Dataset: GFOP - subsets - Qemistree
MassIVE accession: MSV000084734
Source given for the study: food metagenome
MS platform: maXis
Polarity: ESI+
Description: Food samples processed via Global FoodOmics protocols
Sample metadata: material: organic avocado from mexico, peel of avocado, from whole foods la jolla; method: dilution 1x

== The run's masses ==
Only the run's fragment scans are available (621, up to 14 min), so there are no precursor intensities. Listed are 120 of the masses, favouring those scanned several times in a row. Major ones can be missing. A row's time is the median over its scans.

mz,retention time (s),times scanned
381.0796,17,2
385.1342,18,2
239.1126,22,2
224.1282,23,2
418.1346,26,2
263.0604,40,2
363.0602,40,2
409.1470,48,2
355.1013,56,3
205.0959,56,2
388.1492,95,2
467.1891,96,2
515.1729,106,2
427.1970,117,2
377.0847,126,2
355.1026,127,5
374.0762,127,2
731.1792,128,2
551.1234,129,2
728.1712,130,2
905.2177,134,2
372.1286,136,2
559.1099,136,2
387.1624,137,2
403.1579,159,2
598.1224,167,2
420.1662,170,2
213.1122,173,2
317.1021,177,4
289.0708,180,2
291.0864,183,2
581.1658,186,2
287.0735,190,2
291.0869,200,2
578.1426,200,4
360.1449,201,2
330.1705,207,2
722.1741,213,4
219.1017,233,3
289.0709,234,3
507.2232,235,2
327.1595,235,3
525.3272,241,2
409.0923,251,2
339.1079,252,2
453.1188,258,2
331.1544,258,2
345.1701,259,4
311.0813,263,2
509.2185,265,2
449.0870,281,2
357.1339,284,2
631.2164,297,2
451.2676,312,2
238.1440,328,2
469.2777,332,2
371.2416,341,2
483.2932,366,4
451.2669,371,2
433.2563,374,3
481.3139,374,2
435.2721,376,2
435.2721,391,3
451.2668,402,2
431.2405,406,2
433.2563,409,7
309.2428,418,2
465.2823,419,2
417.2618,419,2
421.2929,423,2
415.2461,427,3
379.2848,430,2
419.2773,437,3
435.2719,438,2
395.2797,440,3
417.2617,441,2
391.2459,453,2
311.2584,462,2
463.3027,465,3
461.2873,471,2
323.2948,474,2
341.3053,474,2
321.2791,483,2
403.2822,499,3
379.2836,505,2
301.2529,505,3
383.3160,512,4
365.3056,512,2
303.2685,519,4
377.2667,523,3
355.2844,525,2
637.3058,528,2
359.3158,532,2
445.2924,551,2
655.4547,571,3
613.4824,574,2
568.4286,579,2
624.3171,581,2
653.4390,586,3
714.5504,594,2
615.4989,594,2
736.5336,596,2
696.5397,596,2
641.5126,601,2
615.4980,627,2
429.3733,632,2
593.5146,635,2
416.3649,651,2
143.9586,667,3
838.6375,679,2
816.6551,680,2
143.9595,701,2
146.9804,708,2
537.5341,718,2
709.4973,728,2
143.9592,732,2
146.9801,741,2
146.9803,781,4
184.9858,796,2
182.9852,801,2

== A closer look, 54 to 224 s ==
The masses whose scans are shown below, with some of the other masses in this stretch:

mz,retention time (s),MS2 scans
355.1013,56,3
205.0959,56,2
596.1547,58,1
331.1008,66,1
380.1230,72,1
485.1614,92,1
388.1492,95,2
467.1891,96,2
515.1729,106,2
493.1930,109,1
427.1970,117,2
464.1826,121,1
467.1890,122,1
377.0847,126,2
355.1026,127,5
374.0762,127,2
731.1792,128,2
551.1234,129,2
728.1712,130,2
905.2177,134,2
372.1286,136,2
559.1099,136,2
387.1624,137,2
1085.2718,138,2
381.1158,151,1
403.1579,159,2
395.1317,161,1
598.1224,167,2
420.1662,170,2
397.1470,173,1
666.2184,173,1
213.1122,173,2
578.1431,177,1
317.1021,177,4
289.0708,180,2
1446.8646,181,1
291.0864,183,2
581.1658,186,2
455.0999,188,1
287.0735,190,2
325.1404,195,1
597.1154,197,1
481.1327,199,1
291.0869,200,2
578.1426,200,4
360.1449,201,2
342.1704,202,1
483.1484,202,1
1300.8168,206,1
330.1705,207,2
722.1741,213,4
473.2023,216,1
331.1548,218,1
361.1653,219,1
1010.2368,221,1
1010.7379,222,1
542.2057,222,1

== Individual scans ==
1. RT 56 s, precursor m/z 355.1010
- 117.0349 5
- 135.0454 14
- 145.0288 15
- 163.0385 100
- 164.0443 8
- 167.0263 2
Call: Likely Chlorogenic Acid, O=C(C=Cc1ccc(O)c(O)c1)OC1CC(O)(C(=O)O)CC(O)C1O (C16H18O9, [M+H]+). Class: Cinnamic acids and derivatives.
Annotated peaks:
  m/z 145.0288 C9H5O2+
  m/z 163.0385 C9H7O3+ caffeoyl acylium
Candidates for C16H18O9 [M+H]+, with the chance of each:
  0.87 Chlorogenic Acid, O=C(C=Cc1ccc(O)c(O)c1)OC1CC(O)(C(=O)O)CC(O)C1O
  0.04 Cryptochlorogenic acid, O=C(C=Cc1ccc(O)c(O)c1)OC1C(O)CC(O)(C(=O)O)CC1O
  0.09 something else

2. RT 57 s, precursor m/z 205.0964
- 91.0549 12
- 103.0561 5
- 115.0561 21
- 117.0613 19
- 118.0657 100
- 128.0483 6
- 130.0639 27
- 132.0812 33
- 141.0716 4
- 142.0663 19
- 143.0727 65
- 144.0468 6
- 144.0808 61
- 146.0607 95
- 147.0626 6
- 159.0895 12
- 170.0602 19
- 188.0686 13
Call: Likely Tryptophan, NC(Cc1c[nH]c2ccccc12)C(=O)O (C11H12N2O2, [M+H]+). Class: Indoles and derivatives.
Annotated peaks:
  m/z 91.0549 C7H7+
  m/z 118.0657 C8H8N+ (piece *c1c[nH]c2ccccc12)
  m/z 132.0812 C9H10N+ (piece *Cc1c[nH]c2ccccc12)
  m/z 142.0663 C10H8N+
  m/z 143.0727 C10H9N+•
  m/z 144.0808 C10H10N+
  m/z 146.0607 C9H8NO+
  m/z 170.0602 C11H8NO+
Candidates for C11H12N2O2 [M+H]+, with the chance of each:
  0.72 Tryptophan, NC(Cc1c[nH]c2ccccc12)C(=O)O
  0.28 something else

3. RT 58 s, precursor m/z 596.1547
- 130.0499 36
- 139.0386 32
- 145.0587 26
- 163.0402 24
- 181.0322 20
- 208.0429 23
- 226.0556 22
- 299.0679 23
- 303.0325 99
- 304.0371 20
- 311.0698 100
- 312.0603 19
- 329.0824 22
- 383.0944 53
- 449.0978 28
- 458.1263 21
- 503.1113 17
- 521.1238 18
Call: Ion C25H30N3O12S+, likely [M+H]+ of C25H29N3O12S; structure open. Class: Carboxylic acids and derivatives.
Annotated peaks:
  m/z 130.0499 C5H8NO3+
  m/z 139.0386 C7H7O3+
  m/z 163.0402 C9H7O3+
  m/z 181.0322 C9H9O2S+
  m/z 208.0429 C10H10NO2S+
  m/z 226.0556 C6H12NO8+
  m/z 303.0325 C15H11O5S+
  m/z 312.0603 C19H10N3S+
  m/z 329.0824 C9H17N2O11+
  m/z 449.0978 C23H17N2O8+
  m/z 458.1263 C23H24NO7S+
  m/z 503.1113 C23H23N2O9S+
  m/z 521.1238 C23H25N2O10S+
Candidates for C25H29N3O12S [M+H]+, with the chance of each:
  0.09 NC(CCC(=O)NC(CSc1c(C2Oc3cc(O)cc(O)c3CC2O)ccc(O)c1O)C(=O)NCC(=O)O)C(=O)O (in silico)
  0.06 NC(CCC(=O)NC(CSc1cc(C2Oc3cc(O)cc(O)c3CC2O)cc(O)c1O)C(=O)NCC(=O)O)C(=O)O (in silico)
  0.85 something else

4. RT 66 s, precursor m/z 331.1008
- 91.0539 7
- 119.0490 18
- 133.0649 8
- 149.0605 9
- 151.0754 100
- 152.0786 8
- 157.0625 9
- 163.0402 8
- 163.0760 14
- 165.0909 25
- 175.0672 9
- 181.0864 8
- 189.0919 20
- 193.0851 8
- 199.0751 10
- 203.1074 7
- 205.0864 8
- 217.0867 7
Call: Formula candidates: C18H19O4S+, score 0.09. Small ions: 119.0490 C8H7O+, 91.0539 C7H7+.

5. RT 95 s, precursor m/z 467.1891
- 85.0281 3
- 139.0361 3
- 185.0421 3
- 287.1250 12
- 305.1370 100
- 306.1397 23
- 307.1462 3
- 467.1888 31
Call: Ion C21H32NaO10+, likely [M+Na]+ of C21H32O10; structure open.
Annotated peaks:
  m/z 287.1250 C15H20NaO4+
  m/z 305.1370 C15H22NaO5+
  m/z 467.1888 precursor

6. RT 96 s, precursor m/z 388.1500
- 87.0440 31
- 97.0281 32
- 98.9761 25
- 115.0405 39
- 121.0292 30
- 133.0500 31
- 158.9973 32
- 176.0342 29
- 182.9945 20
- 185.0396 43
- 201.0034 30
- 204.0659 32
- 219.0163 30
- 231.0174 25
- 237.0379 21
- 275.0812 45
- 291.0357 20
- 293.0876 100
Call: Small ions: 133.0500 C5H9O4+, 97.0281 C5H5O2+, 87.0440 C4H7O2+.

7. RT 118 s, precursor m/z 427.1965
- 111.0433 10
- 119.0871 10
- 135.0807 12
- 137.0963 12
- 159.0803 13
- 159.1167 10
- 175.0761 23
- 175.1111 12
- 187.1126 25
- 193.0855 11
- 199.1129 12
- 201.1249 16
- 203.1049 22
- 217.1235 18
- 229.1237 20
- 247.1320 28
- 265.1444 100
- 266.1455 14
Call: Ion C21H31O9+, likely [M+H]+ of C21H30O9; structure open.
Annotated peaks:
  m/z 111.0433 C6H7O2+
  m/z 135.0807 C9H11O+
  m/z 137.0963 C9H13O+
  m/z 159.0803 C11H11O+
  m/z 159.1167 C12H15+
  m/z 175.0761 C11H11O2+
  m/z 175.1111 C12H15O+
  m/z 187.1126 C13H15O+
  m/z 193.0855 C11H13O3+
  m/z 199.1129 C14H15O+
  m/z 217.1235 C14H17O2+
  m/z 229.1237 C15H17O2+
  m/z 265.1444 C15H21O4+

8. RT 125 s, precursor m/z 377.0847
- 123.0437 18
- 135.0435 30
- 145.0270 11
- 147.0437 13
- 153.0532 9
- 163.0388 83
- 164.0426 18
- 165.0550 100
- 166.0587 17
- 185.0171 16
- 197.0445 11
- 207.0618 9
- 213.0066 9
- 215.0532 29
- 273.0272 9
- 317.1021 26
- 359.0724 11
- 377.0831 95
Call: [M+Na]+ of C16H18O9; best candidate, uncertain: Chlorogenic Acid, O=C(C=Cc1ccc(O)c(O)c1)OC1CC(O)(C(=O)O)CC(O)C1O.
Annotated peaks:
  m/z 123.0437 C7H7O2+
  m/z 135.0435 C8H7O2+
  m/z 145.0270 C7H6NaO2+
  m/z 147.0437 C9H7O2+
  m/z 153.0532 C6H10NaO3+
  m/z 163.0388 C9H7O3+
  m/z 165.0550 C9H9O3+
  m/z 197.0445 C9H9O5+
  m/z 215.0532 C7H12NaO6+
  m/z 377.0831 precursor
Candidates for C16H18O9 [M+Na]+, with the chance of each:
  0.65 Chlorogenic Acid, O=C(C=Cc1ccc(O)c(O)c1)OC1CC(O)(C(=O)O)CC(O)C1O
  0.15 Cryptochlorogenic acid, O=C(C=Cc1ccc(O)c(O)c1)OC1C(O)CC(O)(C(=O)O)CC1O
  0.03 1-Caffeoylquinic acid, O=C(C=Cc1ccc(O)c(O)c1)OC1(C(=O)O)CC(O)C(O)C(O)C1
  0.17 something else

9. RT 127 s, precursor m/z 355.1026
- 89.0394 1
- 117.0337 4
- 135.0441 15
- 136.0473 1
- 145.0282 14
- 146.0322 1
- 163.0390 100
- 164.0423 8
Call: Elutes with scan 8, and together they fit one molecule, C16H18O9, as [M+Na]+ there and [M+H]+ here. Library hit: Chlorogenic Acid; C16H18O9; [M+H]+; O=C(C=Cc1ccc(O)c(O)c1)OC1CC(O)(C(=O)O)CC(O)C1O. Ambiguous: Cryptochlorogenic acid (O=C(C=Cc1ccc(O)c(O)c1)OC1C(O)CC(O)(C(=O)O)CC1O) fits too. (Organic oxygen compounds / Organooxygen compounds).
Annotated peaks:
  m/z 117.0337 C8H5O+
  m/z 135.0441 C8H7O2+
  m/z 145.0282 C9H5O2+
  m/z 163.0390 C9H7O3+

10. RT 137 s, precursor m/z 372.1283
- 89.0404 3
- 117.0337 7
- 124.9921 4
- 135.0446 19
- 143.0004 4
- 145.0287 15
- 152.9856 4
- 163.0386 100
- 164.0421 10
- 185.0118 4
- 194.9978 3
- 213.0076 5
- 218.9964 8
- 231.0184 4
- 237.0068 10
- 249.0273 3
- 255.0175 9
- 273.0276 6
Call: Ion C16H22NO9+, likely [M+NH4]+ of C16H18O9; structure open. Class: Cinnamic acids and derivatives.
Annotated peaks:
  m/z 117.0337 C8H5O+
  m/z 135.0446 C8H7O2+
  m/z 145.0287 C9H5O2+
  m/z 163.0386 C9H7O3+

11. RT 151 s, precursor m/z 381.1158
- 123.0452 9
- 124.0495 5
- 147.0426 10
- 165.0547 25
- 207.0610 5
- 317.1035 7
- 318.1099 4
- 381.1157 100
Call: Best ion formula, uncertain: C16H22NaO9+.
Annotated peaks:
  m/z 123.0452 C7H7O2+
  m/z 147.0426 C7H8NaO2+
  m/z 165.0547 C9H9O3+
  m/z 381.1157 precursor

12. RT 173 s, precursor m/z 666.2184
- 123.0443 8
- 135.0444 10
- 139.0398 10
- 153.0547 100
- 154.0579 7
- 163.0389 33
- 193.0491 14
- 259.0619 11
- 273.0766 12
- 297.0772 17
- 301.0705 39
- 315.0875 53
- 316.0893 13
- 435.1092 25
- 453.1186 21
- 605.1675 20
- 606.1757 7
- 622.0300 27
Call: Best ion formula, uncertain: C34H36NO13+. This ion alone may not settle the call.
Annotated peaks:
  m/z 123.0443 C7H7O2+
  m/z 135.0444 C8H7O2+
  m/z 139.0398 C7H7O3+
  m/z 153.0547 C8H9O3+
  m/z 163.0389 C9H7O3+
  m/z 193.0491 C10H9O4+
  m/z 273.0766 C15H13O5+
  m/z 297.0772 C17H13O5+
  m/z 301.0705 C16H13O6+
  m/z 315.0875 C17H15O6+
  m/z 435.1092 C24H19O8+
  m/z 453.1186 C24H21O9+
  m/z 605.1675 C32H29O12+

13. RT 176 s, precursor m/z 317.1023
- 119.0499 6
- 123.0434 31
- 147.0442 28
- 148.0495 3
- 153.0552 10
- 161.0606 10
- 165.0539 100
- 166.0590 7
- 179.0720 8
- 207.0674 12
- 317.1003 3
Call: Best ion formula, uncertain: C17H17O6+. The call may need more than this one scan.

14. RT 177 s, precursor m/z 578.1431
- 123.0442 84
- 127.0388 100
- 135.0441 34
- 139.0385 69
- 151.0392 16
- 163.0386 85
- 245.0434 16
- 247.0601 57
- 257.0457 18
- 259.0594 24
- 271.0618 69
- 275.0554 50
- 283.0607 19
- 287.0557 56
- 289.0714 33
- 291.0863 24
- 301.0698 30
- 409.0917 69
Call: Small ions: 127.0388 C6H7O3+, 123.0442 C7H7O2+.

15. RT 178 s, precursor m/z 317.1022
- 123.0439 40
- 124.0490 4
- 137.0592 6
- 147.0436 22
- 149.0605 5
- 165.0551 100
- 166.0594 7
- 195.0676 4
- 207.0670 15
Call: Ion C17H17O6+, likely [M+H]+ of C17H16O6; structure open.
Annotated peaks:
  m/z 123.0439 C7H7O2+
  m/z 137.0592 C8H9O2+
  m/z 147.0436 C9H7O2+
  m/z 149.0605 C9H9O2+
  m/z 165.0551 C9H9O3+

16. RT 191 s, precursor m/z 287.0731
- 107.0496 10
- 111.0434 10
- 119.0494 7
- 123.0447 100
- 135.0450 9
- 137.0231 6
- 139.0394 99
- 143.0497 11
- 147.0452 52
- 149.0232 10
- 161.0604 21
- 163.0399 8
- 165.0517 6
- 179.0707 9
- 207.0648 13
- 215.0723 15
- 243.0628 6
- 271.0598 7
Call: Small ions: 149.0232 C8H5O3+, 137.0231 C7H5O3+, 123.0447 C7H7O2+, 107.0496 C7H7O+.

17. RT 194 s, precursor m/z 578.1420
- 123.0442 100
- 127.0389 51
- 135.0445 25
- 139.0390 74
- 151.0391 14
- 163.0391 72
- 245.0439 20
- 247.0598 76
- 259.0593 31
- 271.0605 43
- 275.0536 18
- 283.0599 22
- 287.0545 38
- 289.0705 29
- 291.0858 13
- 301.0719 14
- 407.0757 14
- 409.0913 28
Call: Small ions: 139.0390 C7H7O3+, 127.0389 C6H7O3+, 123.0442 C7H7O2+.

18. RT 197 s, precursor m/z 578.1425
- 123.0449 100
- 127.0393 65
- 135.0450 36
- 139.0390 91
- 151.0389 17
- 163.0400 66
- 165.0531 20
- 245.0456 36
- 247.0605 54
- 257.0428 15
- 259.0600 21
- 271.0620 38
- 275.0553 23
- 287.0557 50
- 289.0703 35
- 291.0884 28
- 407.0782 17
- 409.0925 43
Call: Small ions: 139.0390 C7H7O3+, 127.0393 C6H7O3+.

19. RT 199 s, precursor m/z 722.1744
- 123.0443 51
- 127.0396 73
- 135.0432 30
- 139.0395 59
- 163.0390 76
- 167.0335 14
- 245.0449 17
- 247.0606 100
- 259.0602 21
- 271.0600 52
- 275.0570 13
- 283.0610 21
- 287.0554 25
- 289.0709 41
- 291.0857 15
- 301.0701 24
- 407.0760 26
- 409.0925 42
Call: Small ions: 139.0395 C7H7O3+, 127.0396 C6H7O3+, 123.0443 C7H7O2+.

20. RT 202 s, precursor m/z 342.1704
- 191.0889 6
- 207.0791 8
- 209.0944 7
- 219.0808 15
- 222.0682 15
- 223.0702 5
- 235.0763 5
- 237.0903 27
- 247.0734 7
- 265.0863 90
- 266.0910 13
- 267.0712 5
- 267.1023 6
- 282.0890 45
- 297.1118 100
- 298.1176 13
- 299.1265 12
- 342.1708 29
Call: Composition C20H24NO4+; not identified further. Class: Aporphines.
Annotated peaks:
  m/z 222.0682 C15H10O2+•
  m/z 265.0863 C17H13O3+
  m/z 267.1023 C17H15O3+
  m/z 282.0890 C17H14O4+•
  m/z 297.1118 C18H17O4+
  m/z 342.1708 precursor

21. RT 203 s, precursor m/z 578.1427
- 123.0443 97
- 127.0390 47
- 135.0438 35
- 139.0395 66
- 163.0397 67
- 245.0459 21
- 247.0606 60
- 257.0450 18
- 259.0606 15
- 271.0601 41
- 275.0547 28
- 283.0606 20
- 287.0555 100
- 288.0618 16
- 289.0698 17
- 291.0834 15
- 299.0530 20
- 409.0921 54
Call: Small ions: 139.0395 C7H7O3+, 127.0390 C6H7O3+, 123.0443 C7H7O2+.

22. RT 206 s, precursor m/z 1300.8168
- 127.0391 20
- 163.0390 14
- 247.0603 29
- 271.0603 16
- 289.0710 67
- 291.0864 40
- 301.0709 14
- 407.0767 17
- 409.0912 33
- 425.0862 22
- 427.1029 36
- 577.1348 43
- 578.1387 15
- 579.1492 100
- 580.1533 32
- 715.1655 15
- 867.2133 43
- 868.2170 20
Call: Small ions: 127.0391 C6H7O3+.

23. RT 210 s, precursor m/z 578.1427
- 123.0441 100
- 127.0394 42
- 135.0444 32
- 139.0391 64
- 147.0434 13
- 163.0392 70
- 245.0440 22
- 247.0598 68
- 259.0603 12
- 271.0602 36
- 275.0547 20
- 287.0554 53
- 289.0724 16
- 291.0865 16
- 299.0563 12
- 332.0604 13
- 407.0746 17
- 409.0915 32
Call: Small ions: 139.0391 C7H7O3+, 127.0394 C6H7O3+, 123.0441 C7H7O2+.

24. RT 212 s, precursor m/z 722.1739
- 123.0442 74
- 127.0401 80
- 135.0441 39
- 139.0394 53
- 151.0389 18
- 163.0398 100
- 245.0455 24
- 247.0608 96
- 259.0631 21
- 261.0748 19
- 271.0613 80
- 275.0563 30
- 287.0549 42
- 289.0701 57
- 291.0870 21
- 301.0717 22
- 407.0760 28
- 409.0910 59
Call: Small ions: 151.0389 C8H7O3+, 139.0394 C7H7O3+, 123.0442 C7H7O2+.

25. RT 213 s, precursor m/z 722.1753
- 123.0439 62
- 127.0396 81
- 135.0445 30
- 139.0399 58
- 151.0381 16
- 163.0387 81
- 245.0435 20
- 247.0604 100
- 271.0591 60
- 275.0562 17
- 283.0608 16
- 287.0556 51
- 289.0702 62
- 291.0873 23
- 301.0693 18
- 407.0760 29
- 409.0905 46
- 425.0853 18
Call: Small ions: 127.0396 C6H7O3+, 123.0439 C7H7O2+.

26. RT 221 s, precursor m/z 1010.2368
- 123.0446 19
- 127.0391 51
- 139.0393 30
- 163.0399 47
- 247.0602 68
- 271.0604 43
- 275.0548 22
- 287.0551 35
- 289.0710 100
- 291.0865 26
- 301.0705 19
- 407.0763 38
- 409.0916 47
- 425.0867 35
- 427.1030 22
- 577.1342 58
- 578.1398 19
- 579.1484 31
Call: Small ions: 139.0393 C7H7O3+, 127.0391 C6H7O3+, 123.0446 C7H7O2+.

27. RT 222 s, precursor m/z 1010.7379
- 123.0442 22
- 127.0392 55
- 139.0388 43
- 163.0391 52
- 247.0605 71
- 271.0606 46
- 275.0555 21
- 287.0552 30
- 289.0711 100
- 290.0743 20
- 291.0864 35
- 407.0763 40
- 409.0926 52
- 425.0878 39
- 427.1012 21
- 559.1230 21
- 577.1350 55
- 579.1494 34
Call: Small ions: 139.0388 C7H7O3+, 127.0392 C6H7O3+, 123.0442 C7H7O2+.

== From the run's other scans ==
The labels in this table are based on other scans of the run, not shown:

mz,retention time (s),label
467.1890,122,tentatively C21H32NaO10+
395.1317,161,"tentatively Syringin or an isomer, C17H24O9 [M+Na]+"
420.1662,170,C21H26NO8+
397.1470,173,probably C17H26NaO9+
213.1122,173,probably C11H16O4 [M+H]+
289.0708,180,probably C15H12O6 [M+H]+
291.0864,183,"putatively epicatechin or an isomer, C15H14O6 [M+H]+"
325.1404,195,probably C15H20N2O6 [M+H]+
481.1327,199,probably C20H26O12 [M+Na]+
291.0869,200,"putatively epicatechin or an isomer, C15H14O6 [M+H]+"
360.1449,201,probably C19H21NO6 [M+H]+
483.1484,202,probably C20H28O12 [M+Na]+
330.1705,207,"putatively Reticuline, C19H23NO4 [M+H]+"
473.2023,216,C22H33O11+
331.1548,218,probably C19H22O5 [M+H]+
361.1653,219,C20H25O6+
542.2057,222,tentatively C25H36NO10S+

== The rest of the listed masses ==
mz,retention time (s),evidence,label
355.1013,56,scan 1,"likely Chlorogenic Acid, C16H18O9 [M+H]+"
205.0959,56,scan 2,"likely Tryptophan, C11H12N2O2 [M+H]+"
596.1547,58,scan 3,probably C25H29N3O12S [M+H]+
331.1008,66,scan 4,no label
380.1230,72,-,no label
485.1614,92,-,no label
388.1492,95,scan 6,no label
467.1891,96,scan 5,probably C21H32O10 [M+Na]+
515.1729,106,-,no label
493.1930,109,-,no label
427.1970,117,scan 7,probably C21H30O9 [M+H]+
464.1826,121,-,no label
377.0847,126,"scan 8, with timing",probably [M+Na]+ of the molecule that gives 355.1026 (putatively Chlorogenic Acid or an isomer)
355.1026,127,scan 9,"putatively Chlorogenic Acid or an isomer, C16H18O9 [M+H]+"
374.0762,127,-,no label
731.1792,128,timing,probably [2M+Na]+ of the molecule that gives 355.1026 (putatively Chlorogenic Acid or an isomer)
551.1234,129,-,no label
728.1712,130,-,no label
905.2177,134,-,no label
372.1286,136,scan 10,probably C16H18O9 [M+NH4]+
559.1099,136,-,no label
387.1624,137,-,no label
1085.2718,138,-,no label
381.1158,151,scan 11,tentatively C16H22NaO9+
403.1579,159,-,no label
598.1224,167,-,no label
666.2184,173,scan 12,tentatively C34H36NO13+
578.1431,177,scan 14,no label
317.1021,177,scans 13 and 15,probably C17H16O6 [M+H]+
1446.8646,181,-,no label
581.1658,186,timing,probably [2M+H]+ of the molecule that gives 291.0864 (putatively epicatechin or an isomer)
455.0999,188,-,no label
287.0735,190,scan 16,no label
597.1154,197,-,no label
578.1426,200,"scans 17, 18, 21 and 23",no label
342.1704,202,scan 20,C20H24NO4+
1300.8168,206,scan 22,no label
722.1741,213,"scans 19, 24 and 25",no label
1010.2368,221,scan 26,no label
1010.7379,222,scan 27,no label

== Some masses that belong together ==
- At 127 s, 3 masses probably come from one molecule, putatively Chlorogenic Acid or an isomer (C16H18O9): 355.1026 [M+H]+, 377.0847 [M+Na]+ and 731.1792 [2M+Na]+.
- At 183 s, 2 masses probably come from one molecule, putatively epicatechin or an isomer (C15H14O6): 291.0864 [M+H]+ and 581.1658 [2M+H]+.